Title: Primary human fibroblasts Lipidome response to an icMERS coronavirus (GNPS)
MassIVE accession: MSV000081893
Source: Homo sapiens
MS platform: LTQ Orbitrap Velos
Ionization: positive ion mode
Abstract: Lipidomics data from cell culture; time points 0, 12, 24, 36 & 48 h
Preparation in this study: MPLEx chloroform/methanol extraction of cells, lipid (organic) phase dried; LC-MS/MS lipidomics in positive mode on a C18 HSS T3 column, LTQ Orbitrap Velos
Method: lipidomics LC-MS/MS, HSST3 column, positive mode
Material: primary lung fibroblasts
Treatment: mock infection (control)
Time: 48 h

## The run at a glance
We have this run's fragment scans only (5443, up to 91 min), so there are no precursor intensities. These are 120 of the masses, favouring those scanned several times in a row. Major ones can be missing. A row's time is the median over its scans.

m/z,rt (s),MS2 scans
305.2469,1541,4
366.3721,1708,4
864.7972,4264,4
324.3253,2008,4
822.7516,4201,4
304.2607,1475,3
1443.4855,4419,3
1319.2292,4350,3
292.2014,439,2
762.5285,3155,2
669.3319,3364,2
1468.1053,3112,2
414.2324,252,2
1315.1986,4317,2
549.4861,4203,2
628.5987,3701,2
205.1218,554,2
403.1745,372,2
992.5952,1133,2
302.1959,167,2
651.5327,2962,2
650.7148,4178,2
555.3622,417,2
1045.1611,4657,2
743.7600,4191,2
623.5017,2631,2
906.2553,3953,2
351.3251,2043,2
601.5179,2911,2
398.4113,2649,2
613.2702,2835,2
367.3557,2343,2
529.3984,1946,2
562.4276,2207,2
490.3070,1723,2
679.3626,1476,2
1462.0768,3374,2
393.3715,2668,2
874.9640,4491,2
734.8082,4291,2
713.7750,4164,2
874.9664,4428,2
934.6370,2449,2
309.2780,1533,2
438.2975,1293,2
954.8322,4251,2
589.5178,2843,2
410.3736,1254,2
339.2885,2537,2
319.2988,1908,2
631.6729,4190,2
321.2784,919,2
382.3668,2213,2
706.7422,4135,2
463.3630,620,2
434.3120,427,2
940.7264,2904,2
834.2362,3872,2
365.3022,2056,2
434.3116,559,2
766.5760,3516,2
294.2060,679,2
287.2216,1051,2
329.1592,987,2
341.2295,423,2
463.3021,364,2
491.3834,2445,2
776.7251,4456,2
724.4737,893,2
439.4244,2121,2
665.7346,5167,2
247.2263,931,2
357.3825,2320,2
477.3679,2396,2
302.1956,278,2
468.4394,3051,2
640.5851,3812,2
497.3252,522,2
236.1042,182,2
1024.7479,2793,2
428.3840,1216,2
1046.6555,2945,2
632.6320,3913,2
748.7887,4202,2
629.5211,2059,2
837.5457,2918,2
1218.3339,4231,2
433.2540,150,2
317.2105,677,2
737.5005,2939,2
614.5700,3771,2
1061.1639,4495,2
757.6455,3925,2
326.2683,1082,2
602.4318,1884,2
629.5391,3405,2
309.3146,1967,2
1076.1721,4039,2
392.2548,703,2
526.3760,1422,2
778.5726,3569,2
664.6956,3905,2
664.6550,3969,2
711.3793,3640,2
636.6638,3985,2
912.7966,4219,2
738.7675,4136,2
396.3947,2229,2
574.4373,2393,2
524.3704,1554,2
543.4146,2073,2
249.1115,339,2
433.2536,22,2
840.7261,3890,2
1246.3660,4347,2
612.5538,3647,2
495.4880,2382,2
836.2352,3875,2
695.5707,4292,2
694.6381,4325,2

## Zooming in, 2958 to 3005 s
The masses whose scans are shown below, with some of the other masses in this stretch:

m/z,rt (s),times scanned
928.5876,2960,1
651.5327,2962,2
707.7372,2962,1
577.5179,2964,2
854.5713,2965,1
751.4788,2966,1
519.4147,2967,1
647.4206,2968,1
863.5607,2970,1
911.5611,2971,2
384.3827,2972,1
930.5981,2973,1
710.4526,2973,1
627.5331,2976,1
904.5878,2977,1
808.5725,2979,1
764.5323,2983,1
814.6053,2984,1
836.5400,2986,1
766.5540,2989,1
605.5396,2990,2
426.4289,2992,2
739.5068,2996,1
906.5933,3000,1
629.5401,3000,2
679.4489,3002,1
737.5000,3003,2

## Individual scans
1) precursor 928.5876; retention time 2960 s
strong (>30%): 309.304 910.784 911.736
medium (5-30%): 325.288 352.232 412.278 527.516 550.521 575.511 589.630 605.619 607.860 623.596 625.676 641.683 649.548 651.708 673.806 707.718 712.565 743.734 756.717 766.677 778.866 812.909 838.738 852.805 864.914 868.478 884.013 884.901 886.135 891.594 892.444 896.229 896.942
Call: Tentative composition C49H87NO13P+. Some main peaks are unassigned, so the spectrum may be mixed.

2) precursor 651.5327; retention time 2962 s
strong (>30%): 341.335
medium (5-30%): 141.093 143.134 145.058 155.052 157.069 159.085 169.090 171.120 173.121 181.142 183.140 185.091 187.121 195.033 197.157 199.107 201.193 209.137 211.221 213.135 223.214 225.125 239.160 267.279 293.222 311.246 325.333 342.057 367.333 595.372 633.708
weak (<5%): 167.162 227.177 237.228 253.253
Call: Ion formula C43H71O4+; adduct and structure open. A better scan would help confirm this. Some main peaks are unassigned, so the spectrum may be mixed.

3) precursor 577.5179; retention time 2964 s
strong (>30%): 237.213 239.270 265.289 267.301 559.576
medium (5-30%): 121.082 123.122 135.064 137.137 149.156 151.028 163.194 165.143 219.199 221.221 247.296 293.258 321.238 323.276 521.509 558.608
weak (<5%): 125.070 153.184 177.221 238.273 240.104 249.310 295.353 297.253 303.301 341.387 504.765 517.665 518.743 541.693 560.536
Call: Tentative composition C37H69O4+.

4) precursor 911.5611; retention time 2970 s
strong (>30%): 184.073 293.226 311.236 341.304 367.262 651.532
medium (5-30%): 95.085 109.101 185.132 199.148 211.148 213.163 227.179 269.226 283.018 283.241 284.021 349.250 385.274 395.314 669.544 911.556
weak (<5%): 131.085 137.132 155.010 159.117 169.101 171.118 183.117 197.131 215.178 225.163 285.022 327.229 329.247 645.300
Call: Fragments with one fitting formula: 109.101 C8H13+, 95.085 C7H11+. Formula: undetermined. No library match.

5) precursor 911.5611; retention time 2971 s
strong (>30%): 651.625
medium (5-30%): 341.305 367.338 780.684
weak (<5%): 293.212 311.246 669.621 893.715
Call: Ion formula C49H84O13P+; adduct and structure open. A better scan would help confirm this. Some main peaks are unassigned, so the spectrum may be mixed.

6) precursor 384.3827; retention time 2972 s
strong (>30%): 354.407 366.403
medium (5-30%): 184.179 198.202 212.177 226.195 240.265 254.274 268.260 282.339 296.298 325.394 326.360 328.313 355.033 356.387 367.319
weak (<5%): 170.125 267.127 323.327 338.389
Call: Ion formula C24H50NO2+; adduct and structure open.

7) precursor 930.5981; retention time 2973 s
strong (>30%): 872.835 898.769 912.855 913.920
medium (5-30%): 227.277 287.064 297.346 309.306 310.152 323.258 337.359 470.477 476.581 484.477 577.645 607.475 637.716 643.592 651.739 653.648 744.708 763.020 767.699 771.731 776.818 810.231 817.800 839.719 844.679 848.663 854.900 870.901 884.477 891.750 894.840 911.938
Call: Tentative composition C49H87NO13P+. The selected precursor is its M+2 isotope peak.

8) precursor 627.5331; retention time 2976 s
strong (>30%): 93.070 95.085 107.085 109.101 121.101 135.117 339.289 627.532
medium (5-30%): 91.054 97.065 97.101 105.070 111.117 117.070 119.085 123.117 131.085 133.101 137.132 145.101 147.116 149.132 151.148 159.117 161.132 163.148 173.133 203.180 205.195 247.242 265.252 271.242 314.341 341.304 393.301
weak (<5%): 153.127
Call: Likely formula C41H72O5 ([M+H-H2O]+, ion C41H71O4+).
Peaks: 91.054 C7H7+; 93.070 C7H9+; 95.085 C7H11+; 97.065 C6H9O+; 97.101 C7H13+; 105.070 C8H9+; 107.085 C8H11+; 109.101 C8H13+; 111.117 C8H15+; 117.070 C9H9+; 119.085 C9H11+; 121.101 C9H13+; 123.117 C9H15+; 131.085 C10H11+; 133.101 C10H13+; 135.117 C10H15+; 137.132 C10H17+; 145.101 C11H13+; 147.116 C11H15+; 149.132 C11H17+; 151.148 C11H19+; 153.127 C10H17O+; 159.117 C12H15+; 161.132 C12H17+; 163.148 C12H19+; 173.133 C13H17+; 203.180 C15H23+; 205.195 C15H25+; 247.242 C18H31+; 265.252 C18H33O+; 271.242 C20H31+; 339.289 C21H39O3+; 341.304 C21H41O3+; 393.301 C24H41O4+; 627.532 precursor

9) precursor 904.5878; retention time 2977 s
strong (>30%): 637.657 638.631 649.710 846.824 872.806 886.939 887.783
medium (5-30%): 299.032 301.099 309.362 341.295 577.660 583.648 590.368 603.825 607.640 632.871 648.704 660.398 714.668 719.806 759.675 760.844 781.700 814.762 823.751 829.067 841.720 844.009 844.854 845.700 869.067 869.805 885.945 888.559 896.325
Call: Tentative composition C47H87NO13P+. Some main peaks are unassigned, so the spectrum may be mixed.

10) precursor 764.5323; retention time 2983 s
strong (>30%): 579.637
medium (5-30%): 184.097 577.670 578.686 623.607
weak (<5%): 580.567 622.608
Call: Tentative composition C40H77NO10P+. The selected precursor is its M+2 isotope peak.

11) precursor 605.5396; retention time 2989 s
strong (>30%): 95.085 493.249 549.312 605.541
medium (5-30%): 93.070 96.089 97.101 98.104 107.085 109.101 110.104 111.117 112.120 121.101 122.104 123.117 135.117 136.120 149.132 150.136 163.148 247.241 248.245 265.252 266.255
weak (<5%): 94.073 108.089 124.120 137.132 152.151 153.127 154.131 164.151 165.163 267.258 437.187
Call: Fragments with one fitting formula: 163.148 C12H19+, 149.132 C11H17+, 135.117 C10H15+, 123.117 C9H15+, 121.101 C9H13+, 111.117 C8H15+, 109.101 C8H13+, 107.085 C8H11+, 97.101 C7H13+, 95.085 C7H11+, 93.070 C7H9+. Formula: undetermined. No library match.

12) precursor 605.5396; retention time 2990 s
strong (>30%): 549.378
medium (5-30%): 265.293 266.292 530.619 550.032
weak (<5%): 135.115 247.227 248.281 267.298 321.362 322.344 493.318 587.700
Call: Tentative composition C39H71O4+. The selected precursor is its M+2 isotope peak.

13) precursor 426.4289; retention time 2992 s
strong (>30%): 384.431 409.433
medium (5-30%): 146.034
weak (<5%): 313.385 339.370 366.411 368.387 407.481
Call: Ion formula C27H56NO2+; adduct and structure open. A better scan would help confirm this.

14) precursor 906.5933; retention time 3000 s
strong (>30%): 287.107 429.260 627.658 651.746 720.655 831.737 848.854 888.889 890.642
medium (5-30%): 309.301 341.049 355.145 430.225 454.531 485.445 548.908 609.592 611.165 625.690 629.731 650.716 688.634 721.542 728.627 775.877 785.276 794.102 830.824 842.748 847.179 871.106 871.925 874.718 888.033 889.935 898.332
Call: Tentative composition C47H87NO13P+. The selected precursor is its M+2 isotope peak.

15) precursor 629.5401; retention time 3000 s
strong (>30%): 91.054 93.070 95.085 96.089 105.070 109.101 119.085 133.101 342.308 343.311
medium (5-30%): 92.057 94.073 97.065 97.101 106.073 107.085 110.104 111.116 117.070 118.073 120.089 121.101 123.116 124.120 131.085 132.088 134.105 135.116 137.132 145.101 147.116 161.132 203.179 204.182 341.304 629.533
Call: Fragments with one fitting formula: 161.132 C12H17+, 147.116 C11H15+, 145.101 C11H13+, 137.132 C10H17+, 135.116 C10H15+, 133.101 C10H13+, 131.085 C10H11+, 123.116 C9H15+, 121.101 C9H13+, 119.085 C9H11+, 117.070 C9H9+, 111.116 C8H15+, 109.101 C8H13+, 107.085 C8H11+, 105.070 C8H9+, 97.101 C7H13+, 97.065 C6H9O+, 95.085 C7H11+, 93.070 C7H9+, 91.054 C7H7+. Possible markers: 91.054 (benzyl or tropylium). Formula: undetermined. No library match.

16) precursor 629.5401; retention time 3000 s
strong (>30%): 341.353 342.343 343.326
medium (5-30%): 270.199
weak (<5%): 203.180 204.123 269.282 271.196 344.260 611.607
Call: Tentative composition C41H71O4+. The selected precursor is its M+2 isotope peak.

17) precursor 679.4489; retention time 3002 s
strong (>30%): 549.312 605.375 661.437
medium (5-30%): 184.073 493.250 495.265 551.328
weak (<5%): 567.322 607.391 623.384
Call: Mass differences fit H2O to 661.437. Formula: undetermined. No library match.

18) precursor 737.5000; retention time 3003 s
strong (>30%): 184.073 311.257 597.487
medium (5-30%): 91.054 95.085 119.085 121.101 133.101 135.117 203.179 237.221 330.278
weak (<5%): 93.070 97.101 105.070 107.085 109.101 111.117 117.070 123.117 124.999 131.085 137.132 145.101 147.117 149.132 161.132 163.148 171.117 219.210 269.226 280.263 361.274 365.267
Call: Fragments with one fitting formula: 135.117 C10H15+, 133.101 C10H13+, 121.101 C9H13+, 119.085 C9H11+, 95.085 C7H11+, 91.054 C7H7+. Formula: undetermined. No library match.

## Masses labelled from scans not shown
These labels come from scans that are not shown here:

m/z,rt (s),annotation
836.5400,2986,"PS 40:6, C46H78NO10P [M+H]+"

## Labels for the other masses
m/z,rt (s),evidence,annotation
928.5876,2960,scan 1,tentatively C49H87NO13P+ (the spectrum may be mixed)
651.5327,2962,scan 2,probably C43H71O4+ (the spectrum may be mixed)
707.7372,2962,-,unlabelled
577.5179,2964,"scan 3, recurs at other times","tentatively C37H69O4+ (perhaps background, or a peak's tail)"
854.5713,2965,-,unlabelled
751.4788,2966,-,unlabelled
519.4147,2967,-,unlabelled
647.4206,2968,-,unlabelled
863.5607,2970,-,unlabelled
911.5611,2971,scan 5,probably C49H84O13P+ (the spectrum may be mixed)
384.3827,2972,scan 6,probably C24H50NO2+
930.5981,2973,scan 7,perhaps an isotope peak of C49H87NO13P+
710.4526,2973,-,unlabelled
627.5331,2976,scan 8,probably C41H72O5 [M+H-H2O]+
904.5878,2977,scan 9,tentatively C47H87NO13P+ (the spectrum may be mixed)
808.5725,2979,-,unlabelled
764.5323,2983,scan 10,perhaps an isotope peak of C40H77NO10P+
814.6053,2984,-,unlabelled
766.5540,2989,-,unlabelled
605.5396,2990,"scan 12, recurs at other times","perhaps an isotope peak of C39H71O4+ (perhaps background, or a peak's tail)"
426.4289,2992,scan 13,probably C27H56NO2+
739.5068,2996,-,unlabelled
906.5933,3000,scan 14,perhaps an isotope peak of C47H87NO13P+
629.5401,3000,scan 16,perhaps an isotope peak of C41H71O4+
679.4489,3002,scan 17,unlabelled
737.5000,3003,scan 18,unlabelled